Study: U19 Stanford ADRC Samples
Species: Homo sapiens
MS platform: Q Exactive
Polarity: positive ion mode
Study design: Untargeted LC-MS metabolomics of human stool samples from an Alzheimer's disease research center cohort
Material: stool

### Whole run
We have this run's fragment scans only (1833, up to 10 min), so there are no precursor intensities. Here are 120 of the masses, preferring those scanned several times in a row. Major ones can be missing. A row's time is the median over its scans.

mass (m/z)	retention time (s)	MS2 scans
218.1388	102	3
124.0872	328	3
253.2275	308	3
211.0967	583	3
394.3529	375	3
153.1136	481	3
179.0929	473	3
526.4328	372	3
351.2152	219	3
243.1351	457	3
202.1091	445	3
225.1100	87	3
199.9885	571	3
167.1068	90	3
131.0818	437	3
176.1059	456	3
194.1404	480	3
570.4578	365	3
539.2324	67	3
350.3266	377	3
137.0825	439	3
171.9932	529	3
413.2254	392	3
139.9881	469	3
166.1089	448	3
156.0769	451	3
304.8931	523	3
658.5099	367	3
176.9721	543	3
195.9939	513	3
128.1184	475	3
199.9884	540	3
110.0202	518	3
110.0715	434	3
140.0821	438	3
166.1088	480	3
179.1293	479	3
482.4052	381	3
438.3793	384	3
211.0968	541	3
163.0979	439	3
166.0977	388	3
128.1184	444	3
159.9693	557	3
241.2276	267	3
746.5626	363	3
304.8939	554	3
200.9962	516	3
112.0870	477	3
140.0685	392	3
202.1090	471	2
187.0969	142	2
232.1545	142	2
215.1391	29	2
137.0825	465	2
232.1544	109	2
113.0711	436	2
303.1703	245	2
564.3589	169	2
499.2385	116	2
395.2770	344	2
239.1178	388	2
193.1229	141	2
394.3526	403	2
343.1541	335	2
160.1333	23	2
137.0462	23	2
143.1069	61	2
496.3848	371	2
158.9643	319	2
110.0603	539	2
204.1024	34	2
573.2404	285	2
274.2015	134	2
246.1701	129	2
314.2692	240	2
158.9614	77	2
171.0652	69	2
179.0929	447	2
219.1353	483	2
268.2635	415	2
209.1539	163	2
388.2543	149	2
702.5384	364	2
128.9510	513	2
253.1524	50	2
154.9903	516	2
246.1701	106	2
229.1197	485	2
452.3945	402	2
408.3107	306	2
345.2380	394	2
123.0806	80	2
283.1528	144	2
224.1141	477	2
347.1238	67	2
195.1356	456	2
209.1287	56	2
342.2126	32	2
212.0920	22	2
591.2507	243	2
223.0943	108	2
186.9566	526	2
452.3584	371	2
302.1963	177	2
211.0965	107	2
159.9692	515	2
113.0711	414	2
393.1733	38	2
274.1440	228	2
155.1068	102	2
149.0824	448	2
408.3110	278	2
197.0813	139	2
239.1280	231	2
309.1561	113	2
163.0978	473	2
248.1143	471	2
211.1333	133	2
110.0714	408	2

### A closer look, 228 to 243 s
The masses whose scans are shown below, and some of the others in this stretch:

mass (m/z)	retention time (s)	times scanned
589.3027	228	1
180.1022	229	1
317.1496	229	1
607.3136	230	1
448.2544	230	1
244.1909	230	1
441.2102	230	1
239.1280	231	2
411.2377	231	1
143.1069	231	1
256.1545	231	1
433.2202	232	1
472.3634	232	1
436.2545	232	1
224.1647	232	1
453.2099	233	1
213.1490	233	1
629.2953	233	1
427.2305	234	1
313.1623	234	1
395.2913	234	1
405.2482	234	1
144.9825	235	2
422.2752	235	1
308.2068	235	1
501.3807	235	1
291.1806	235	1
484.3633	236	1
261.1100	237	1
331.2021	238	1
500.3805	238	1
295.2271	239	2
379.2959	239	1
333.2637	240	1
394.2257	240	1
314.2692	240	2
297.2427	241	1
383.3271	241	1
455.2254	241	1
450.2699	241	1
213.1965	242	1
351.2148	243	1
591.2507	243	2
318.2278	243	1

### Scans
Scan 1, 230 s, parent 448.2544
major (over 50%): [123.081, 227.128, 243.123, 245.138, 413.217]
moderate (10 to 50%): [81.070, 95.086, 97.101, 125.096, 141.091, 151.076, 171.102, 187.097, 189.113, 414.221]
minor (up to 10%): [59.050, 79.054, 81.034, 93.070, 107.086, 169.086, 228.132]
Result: Best ion formula, uncertain: C21H38NO9+.
Peaks:
  413.217 = C21H33O8+ loss of H2O + NH3
  245.138 = C12H21O5+
  243.123 = C12H19O5+
  227.128 = C12H19O4+
  189.113 = C9H17O4+
  187.097 = C9H15O4+
  171.102 = C9H15O3+
  169.086 = C9H13O3+
  151.076 = C9H11O2+
  141.091 = C8H13O2+
  125.096 = C8H13O+
  123.081 = C8H11O+
  107.086 = C8H11+
  97.101 = C7H13+
  95.086 = C7H11+
  93.070 = C7H9+
  81.070 = C6H9+
  81.034 = C5H5O+
  79.054 = C6H7+
  59.050 = C3H7O+

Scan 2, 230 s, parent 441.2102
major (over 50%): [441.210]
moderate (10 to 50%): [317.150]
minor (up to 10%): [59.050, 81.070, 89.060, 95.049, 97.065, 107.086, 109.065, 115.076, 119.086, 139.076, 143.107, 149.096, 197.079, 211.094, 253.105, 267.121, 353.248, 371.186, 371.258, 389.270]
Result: Likely formula C20H34O9 ([M+Na]+, ion C20H34NaO9+). A better scan would help confirm this. (p = 0.89).
Peaks:
  441.210 = precursor
  267.121 = C12H20NaO5+
  253.105 = C11H18NaO5+
  211.094 = C9H16NaO4+
  197.079 = C8H14NaO4+
  149.096 = C10H13O+
  143.107 = C8H15O2+
  139.076 = C8H11O2+
  119.086 = C9H11+
  115.076 = C6H11O2+
  109.065 = C7H9O+
  107.086 = C8H11+
  97.065 = C6H9O+
  95.049 = C6H7O+
  89.060 = C4H9O2+
  81.070 = C6H9+
  59.050 = C3H7O+

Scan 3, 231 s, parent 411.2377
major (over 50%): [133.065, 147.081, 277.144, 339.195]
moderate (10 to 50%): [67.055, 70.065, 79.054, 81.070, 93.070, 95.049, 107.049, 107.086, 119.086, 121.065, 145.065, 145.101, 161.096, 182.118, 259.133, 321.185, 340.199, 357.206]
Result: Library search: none. No confident formula. Mass differences fit 3 H2O to 357.206. Low-mass fragments fit 145.101 C11H13+, 121.065 C8H9O+, 119.086 C9H11+, 107.086 C8H11+, 107.049 C7H7O+, 95.049 C6H7O+, 93.070 C7H9+, 81.070 C6H9+, 79.054 C6H7+, 70.065 C4H8N+, 67.055 C5H7+.

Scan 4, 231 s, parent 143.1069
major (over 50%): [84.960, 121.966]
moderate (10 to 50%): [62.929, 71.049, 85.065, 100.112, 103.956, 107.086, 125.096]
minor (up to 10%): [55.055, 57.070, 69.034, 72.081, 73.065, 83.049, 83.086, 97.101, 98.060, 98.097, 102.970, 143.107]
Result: Ion formula C8H15O2+; adduct and structure open. Much of the strong signal is not assigned to this ion.

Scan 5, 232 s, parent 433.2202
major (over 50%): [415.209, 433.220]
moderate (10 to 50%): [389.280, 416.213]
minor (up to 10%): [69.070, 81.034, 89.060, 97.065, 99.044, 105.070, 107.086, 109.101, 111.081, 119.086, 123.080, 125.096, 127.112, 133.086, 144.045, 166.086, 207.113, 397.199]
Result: Best ion formula, uncertain: C22H34NaO7+. (p = 0.86).
Peaks:
  433.220 = precursor
  415.209 = C22H32NaO6+ loss of H2O
  133.086 = C6H13O3+
  127.112 = C8H15O+
  125.096 = C8H13O+
  123.080 = C8H11O+
  119.086 = C9H11+
  111.081 = C7H11O+
  109.101 = C8H13+
  107.086 = C8H11+
  105.070 = C8H9+
  99.044 = C5H7O2+
  97.065 = C6H9O+
  89.060 = C4H9O2+
  81.034 = C5H5O+
  69.070 = C5H9+

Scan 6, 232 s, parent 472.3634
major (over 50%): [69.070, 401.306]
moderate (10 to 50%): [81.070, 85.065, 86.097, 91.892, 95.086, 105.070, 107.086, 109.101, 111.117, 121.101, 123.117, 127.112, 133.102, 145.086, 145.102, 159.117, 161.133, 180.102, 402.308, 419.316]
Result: Best ion formula, uncertain: C26H50NO6+. (p = 0.77).
Peaks:
  419.316 = C26H43O4+ loss of 2 H2O + NH3
  401.306 = C26H41O3+
  180.102 = C10H14NO2+
  161.133 = C12H17+
  159.117 = C12H15+
  145.102 = C11H13+
  145.086 = C7H13O3+
  133.102 = C10H13+
  127.112 = C8H15O+
  123.117 = C9H15+
  121.101 = C9H13+
  111.117 = C8H15+
  109.101 = C8H13+
  107.086 = C8H11+
  105.070 = C8H9+
  95.086 = C7H11+
  85.065 = C5H9O+
  81.070 = C6H9+
  69.070 = C5H9+

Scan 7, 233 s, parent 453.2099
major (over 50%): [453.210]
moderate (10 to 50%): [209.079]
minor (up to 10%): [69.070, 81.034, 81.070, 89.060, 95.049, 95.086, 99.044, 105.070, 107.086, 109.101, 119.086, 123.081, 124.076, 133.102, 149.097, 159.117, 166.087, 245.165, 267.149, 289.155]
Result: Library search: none. No confident formula. Low-mass fragments fit 166.087 C9H12NO2+, 159.117 C12H15+, 133.102 C10H13+, 124.076 C7H10NO+, 123.081 C8H11O+, 119.086 C9H11+, 109.101 C8H13+, 107.086 C8H11+, 105.070 C8H9+, 99.044 C5H7O2+, 95.086 C7H11+, 95.049 C6H7O+, 89.060 C4H9O2+, 81.070 C6H9+, 81.034 C5H5O+, 69.070 C5H9+.

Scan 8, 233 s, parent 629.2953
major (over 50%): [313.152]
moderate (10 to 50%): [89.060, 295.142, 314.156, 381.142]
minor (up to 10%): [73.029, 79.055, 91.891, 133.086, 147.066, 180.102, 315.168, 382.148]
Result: Likely formula C33H42N4O7 ([M+Na]+, ion C33H42N4NaO7+). (p = 0.79). Likely class: Tetrapyrroles and derivatives.
Peaks:
  315.168 = C16H24N2NaO3+
  313.152 = C16H22N2NaO3+
  295.142 = C16H20N2NaO2+
  180.102 = C10H14NO2+
  79.055 = C6H7+
  73.029 = C3H5O2+

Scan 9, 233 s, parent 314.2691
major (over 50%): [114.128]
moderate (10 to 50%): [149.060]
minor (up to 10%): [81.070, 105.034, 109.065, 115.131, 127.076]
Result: Best ion formula, uncertain: C18H36NO3+. A better scan would help confirm this. (p = 0.85).
Peaks:
  127.076 = C7H11O2+
  114.128 = C7H16N+
  109.065 = C7H9O+
  105.034 = C7H5O+
  81.070 = C6H9+

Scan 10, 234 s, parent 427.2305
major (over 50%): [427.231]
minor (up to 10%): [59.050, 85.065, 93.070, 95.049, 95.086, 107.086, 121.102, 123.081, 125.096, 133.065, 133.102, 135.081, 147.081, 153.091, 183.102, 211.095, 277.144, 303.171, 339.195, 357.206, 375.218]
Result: Best ion formula, uncertain: C20H36NaO8+. A better scan would help confirm this. (p = 0.73).
Peaks:
  427.231 = precursor
  211.095 = C9H16NaO4+
  183.102 = C10H15O3+
  153.091 = C9H13O2+
  147.081 = C10H11O+
  135.081 = C9H11O+
  133.102 = C10H13+
  133.065 = C9H9O+
  125.096 = C8H13O+
  123.081 = C8H11O+
  121.102 = C9H13+
  107.086 = C8H11+
  95.086 = C7H11+
  95.049 = C6H7O+
  93.070 = C7H9+
  85.065 = C5H9O+
  59.050 = C3H7O+

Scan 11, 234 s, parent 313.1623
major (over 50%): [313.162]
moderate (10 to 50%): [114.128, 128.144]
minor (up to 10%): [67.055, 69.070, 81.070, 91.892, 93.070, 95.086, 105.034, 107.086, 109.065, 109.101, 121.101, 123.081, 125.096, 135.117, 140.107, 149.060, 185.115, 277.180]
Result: Ion formula C14H26NaO6+; adduct and structure open. Another ion of the same compound would help confirm this.

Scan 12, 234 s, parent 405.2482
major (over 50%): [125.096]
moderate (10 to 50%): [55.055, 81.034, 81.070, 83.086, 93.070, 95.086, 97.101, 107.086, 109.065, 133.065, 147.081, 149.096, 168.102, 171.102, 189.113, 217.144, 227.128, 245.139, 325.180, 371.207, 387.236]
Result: Best ion formula, uncertain: C20H37O8+.
Peaks:
  371.207 = C19H31O7+
  245.139 = C12H21O5+
  227.128 = C12H19O4+
  217.144 = C11H21O4+
  189.113 = C9H17O4+
  171.102 = C9H15O3+
  149.096 = C10H13O+
  147.081 = C10H11O+
  133.065 = C9H9O+
  125.096 = C8H13O+
  109.065 = C7H9O+
  107.086 = C8H11+
  97.101 = C7H13+
  95.086 = C7H11+
  93.070 = C7H9+
  83.086 = C6H11+
  81.070 = C6H9+
  81.034 = C5H5O+
  55.055 = C4H7+

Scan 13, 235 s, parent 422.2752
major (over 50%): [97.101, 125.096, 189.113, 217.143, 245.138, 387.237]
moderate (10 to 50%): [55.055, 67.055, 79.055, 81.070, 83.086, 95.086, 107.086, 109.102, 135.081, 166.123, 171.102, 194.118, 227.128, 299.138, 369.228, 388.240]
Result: Ion formula C20H40NO8+; adduct and structure open. (p = 1.00). Likely class: Fatty Acyls.
Peaks:
  369.228 = C20H33O6+ loss of 2 H2O + NH3
  245.138 = C12H21O5+
  227.128 = C12H19O4+
  217.143 = C11H21O4+
  194.118 = C11H16NO2+
  189.113 = C9H17O4+
  171.102 = C9H15O3+
  166.123 = C10H16NO+
  135.081 = C9H11O+
  125.096 = C8H13O+
  109.102 = C8H13+
  107.086 = C8H11+
  97.101 = C7H13+
  95.086 = C7H11+
  83.086 = C6H11+
  81.070 = C6H9+
  79.055 = C6H7+
  67.055 = C5H7+
  55.055 = C4H7+

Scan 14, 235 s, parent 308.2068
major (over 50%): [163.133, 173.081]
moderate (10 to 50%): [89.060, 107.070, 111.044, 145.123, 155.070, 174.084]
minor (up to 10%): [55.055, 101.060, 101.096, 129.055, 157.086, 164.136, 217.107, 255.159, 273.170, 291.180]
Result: Ion formula C14H30NO6+; adduct and structure open. (p = 1.00).
Peaks:
  291.180 = C14H27O6+ loss of NH3
  273.170 = C14H25O5+ loss of H2O + NH3
  255.159 = C14H23O4+ loss of 2 H2O + NH3
  163.133 = C8H19O3+
  157.086 = C8H13O3+
  155.070 = C8H11O3+
  145.123 = C8H17O2+
  129.055 = C6H9O3+
  111.044 = C6H7O2+
  107.070 = C4H11O3+
  101.096 = C6H13O+
  101.060 = C5H9O2+
  89.060 = C4H9O2+
  55.055 = C4H7+

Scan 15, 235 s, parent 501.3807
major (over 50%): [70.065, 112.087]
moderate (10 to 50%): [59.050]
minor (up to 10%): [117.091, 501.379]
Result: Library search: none. Ranked ion formulas (unconfirmed): C29H49N4O3+ 0.25. Low-mass fragments fit 112.087 C5H10N3+, 70.065 C4H8N+, 59.050 C3H7O+.

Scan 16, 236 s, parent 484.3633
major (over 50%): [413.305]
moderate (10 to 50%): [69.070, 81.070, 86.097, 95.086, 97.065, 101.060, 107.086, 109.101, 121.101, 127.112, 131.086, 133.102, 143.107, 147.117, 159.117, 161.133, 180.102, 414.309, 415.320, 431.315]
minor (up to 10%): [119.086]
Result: Likely formula C27H46O6 ([M+NH4]+, ion C27H50NO6+). (p = 0.94). Likely class: Steroids and steroid derivatives.
Peaks:
  413.305 = C27H41O3+
  180.102 = C10H14NO2+
  161.133 = C12H17+
  159.117 = C12H15+
  147.117 = C11H15+
  143.107 = C8H15O2+
  133.102 = C10H13+
  131.086 = C10H11+
  127.112 = C8H15O+
  121.101 = C9H13+
  119.086 = C9H11+
  109.101 = C8H13+
  107.086 = C8H11+
  101.060 = C5H9O2+
  97.065 = C6H9O+
  95.086 = C7H11+
  81.070 = C6H9+
  69.070 = C5H9+
Candidates for C27H46O6 [M+NH4]+, with the chance of each:
  CC(CCCC(C)(O)C(=O)O)C1CCC2C3C(O)CC4CC(O)CCC4(C)C3CC(O)C12C: 0.10
  CC(CCC(O)C(C)C(=O)O)C1CCC2C3C(O)CC4CC(O)CCC4(C)C3CC(O)C12C: 0.05
  CCC1C(O)C2C(CC(O)C3(C)C(C(C)CC(CO)C(=O)O)CCC23)C2(C)CCC(O)CC12: 0.05
  not listed: 0.80

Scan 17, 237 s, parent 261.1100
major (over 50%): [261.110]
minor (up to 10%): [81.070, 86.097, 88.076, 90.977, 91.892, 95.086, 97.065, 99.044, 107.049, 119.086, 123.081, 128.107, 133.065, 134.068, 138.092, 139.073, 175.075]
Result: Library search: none. No confident formula. Low-mass fragments fit 138.092 C8H12NO+, 128.107 C7H14NO+, 123.081 C8H11O+, 119.086 C9H11+, 107.049 C7H7O+, 99.044 C5H7O2+, 97.065 C6H9O+, 95.086 C7H11+, 88.076 C4H10NO+, 86.097 C5H12N+, 81.070 C6H9+.

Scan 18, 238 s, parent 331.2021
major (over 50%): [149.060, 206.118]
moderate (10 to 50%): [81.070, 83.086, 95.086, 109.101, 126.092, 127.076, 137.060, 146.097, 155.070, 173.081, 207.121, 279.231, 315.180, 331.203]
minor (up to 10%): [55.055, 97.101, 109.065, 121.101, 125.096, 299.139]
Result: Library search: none. Ranked ion formulas (unconfirmed): C19H27N2O3+ 0.27. Low-mass fragments fit 155.070 C8H11O3+, 146.097 C10H12N+, 137.060 C8H9O2+, 127.076 C7H11O2+, 126.092 C7H12NO+, 125.096 C8H13O+, 121.101 C9H13+, 109.101 C8H13+, 109.065 C7H9O+, 97.101 C7H13+, 95.086 C7H11+, 83.086 C6H11+, 81.070 C6H9+, 55.055 C4H7+.

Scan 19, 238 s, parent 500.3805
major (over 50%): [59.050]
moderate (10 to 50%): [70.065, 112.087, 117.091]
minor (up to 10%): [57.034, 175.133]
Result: Ion formula C24H54NO9+; adduct and structure open. (p = 0.99). Likely class: Organooxygen compounds.
Peaks:
  175.133 = C9H19O3+
  117.091 = C6H13O2+
  59.050 = C3H7O+
  57.034 = C3H5O+

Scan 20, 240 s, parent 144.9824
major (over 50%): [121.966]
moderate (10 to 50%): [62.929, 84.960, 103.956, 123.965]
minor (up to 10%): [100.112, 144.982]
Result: Reads as inorganic or metal-containing ion. (p = 0.80)

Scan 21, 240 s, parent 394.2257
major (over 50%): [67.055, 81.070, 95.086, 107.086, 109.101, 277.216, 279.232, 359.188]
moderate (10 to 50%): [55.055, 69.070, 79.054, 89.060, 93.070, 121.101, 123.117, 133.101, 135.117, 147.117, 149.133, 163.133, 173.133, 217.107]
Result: Likely formula C18H32O6S ([M+NH4]+, ion C18H36NO6S+). (p = 0.88).
Peaks:
  359.188 = C18H31O5S+ loss of H2O + NH3
  217.107 = C10H17O5+
  173.133 = C13H17+
  163.133 = C8H19O3+
  149.133 = C11H17+
  147.117 = C11H15+
  135.117 = C10H15+
  133.101 = C10H13+
  123.117 = C9H15+
  121.101 = C9H13+
  109.101 = C8H13+
  107.086 = C8H11+
  95.086 = C7H11+
  93.070 = C7H9+
  89.060 = C4H9O2+
  81.070 = C6H9+
  79.054 = C6H7+
  69.070 = C5H9+
  67.055 = C5H7+
  55.055 = C4H7+

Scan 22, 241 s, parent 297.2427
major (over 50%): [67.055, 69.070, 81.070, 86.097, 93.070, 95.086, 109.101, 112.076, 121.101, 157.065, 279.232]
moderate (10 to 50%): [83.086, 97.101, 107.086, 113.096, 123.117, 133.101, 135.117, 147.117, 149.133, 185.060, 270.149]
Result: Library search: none. No confident formula. Mass differences fit H2O to 279.232. Low-mass fragments fit 149.133 C11H17+, 135.117 C10H15+, 123.117 C9H15+, 121.101 C9H13+, 113.096 C7H13O+, 109.101 C8H13+, 107.086 C8H11+, 97.101 C7H13+, 95.086 C7H11+, 93.070 C7H9+, 86.097 C5H12N+, 83.086 C6H11+, 81.070 C6H9+, 69.070 C5H9+, 67.055 C5H7+.

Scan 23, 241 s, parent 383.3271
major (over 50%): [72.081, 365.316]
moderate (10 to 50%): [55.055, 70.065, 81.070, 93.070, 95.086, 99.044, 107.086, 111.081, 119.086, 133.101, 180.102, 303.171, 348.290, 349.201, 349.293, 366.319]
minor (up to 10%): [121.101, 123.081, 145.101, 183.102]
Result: Likely formula C22H42N2O3 ([M+H]+, ion C22H43N2O3+). (p = 0.79).
Peaks:
  365.316 = C22H41N2O2+ loss of H2O
  348.290 = C22H38NO2+ loss of H2O + NH3
  183.102 = C10H15O3+
  180.102 = C10H14NO2+
  145.101 = C11H13+
  133.101 = C10H13+
  123.081 = C8H11O+
  121.101 = C9H13+
  119.086 = C9H11+
  111.081 = C7H11O+
  107.086 = C8H11+
  99.044 = C5H7O2+
  95.086 = C7H11+
  93.070 = C7H9+
  81.070 = C6H9+
  72.081 = C4H10N+
  70.065 = C4H8N+
  55.055 = C4H7+

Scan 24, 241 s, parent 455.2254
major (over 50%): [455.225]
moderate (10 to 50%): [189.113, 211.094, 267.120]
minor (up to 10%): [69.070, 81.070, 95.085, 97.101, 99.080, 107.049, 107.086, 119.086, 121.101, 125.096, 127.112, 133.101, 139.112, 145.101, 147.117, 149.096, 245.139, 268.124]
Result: Best ion formula, uncertain: C21H36NaO9+.
Peaks:
  455.225 = precursor
  267.120 = C12H20NaO5+
  245.139 = C12H21O5+
  211.094 = C9H16NaO4+
  189.113 = C9H17O4+
  149.096 = C10H13O+
  147.117 = C11H15+
  145.101 = C11H13+
  139.112 = C9H15O+
  133.101 = C10H13+
  127.112 = C8H15O+
  125.096 = C8H13O+
  121.101 = C9H13+
  119.086 = C9H11+
  107.086 = C8H11+
  107.049 = C7H7O+
  99.080 = C6H11O+
  97.101 = C7H13+
  95.085 = C7H11+
  81.070 = C6H9+
  69.070 = C5H9+

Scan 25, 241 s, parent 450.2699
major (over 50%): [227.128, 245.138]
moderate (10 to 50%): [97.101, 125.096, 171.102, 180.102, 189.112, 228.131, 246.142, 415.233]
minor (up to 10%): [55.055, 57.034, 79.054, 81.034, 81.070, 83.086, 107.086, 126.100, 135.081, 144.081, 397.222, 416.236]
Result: Ion formula C21H40NO9+; adduct and structure open. (p = 1.00). Likely class: Glycerolipids.
Peaks:
  415.233 = C21H35O8+ loss of H2O + NH3
  397.222 = C21H33O7+ loss of 2 H2O + NH3
  245.138 = C12H21O5+
  227.128 = C12H19O4+
  189.112 = C9H17O4+
  180.102 = C10H14NO2+
  171.102 = C9H15O3+
  135.081 = C9H11O+
  125.096 = C8H13O+
  107.086 = C8H11+
  97.101 = C7H13+
  83.086 = C6H11+
  81.070 = C6H9+
  81.034 = C5H5O+
  79.054 = C6H7+
  57.034 = C3H5O+
  55.055 = C4H7+

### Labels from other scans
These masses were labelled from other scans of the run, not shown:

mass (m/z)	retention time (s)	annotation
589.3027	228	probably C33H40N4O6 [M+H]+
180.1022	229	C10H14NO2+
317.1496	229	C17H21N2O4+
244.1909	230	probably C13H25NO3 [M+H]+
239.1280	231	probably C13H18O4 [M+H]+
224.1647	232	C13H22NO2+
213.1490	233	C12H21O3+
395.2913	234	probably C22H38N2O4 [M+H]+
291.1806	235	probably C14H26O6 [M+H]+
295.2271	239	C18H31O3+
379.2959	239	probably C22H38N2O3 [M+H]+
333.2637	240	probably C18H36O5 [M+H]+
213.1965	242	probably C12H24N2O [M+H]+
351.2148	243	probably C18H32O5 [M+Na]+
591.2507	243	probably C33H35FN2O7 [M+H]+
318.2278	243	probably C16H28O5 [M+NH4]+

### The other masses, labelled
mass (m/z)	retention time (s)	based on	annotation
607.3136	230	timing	probably [M+H]+ of the molecule that gives 629.2953 (C33H42N4O7)
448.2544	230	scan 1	tentatively C21H38NO9+
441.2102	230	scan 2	probably C20H34O9 [M+Na]+
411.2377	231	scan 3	not assigned
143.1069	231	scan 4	probably C8H15O2+ (the spectrum may be mixed)
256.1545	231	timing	probably [M+NH4]+ of the molecule that gives 239.1280 (C13H18O4)
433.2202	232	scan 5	tentatively C22H34NaO7+
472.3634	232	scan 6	tentatively C26H50NO6+
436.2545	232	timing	probably [M+NH4]+ of the molecule that gives 441.2102 (C20H34O9)
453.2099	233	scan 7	not assigned
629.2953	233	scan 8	probably C33H42N4O7 [M+Na]+
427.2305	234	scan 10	tentatively C20H36NaO8+
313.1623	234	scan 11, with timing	probably [M+Na]+ of the molecule that gives 291.1806 (C14H26O6)
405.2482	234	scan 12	tentatively C20H37O8+
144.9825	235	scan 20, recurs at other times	probably an inorganic or metal-containing ion (perhaps background, or a peak's tail)
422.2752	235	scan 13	C20H40NO8+
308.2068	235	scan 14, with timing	probably [M+NH4]+ of the molecule that gives 291.1806 (C14H26O6)
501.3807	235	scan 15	not assigned
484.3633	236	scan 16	probably C27H46O6 [M+NH4]+
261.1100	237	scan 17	not assigned
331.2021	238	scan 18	not assigned
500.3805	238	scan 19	C24H54NO9+
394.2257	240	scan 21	probably C18H32O6S [M+NH4]+
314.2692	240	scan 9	tentatively C18H36NO3+
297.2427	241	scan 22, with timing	probably [M+H-2H2O]+ of the molecule that gives 333.2637 (C18H36O5)
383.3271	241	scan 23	probably C22H42N2O3 [M+H]+
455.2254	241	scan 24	tentatively C21H36NaO9+
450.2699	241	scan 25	C21H40NO9+

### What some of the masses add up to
- At 230 s, 2 masses probably come from one molecule, C20H34O9: 441.2102 [M+Na]+ and 436.2545 [M+NH4]+.
- At 231 s, 2 masses probably come from one molecule, C13H18O4: 239.1280 [M+H]+ and 256.1545 [M+NH4]+.
- At 233 s, 2 masses probably come from one molecule, C33H42N4O7: 629.2953 [M+Na]+ and 607.3136 [M+H]+.
- At 235 s, 3 masses probably come from one molecule, C14H26O6: 291.1806 [M+H]+, 313.1623 [M+Na]+ and 308.2068 [M+NH4]+.
- At 240 s, 2 masses probably come from one molecule, C18H36O5: 333.2637 [M+H]+ and 297.2427 [M+H-2H2O]+.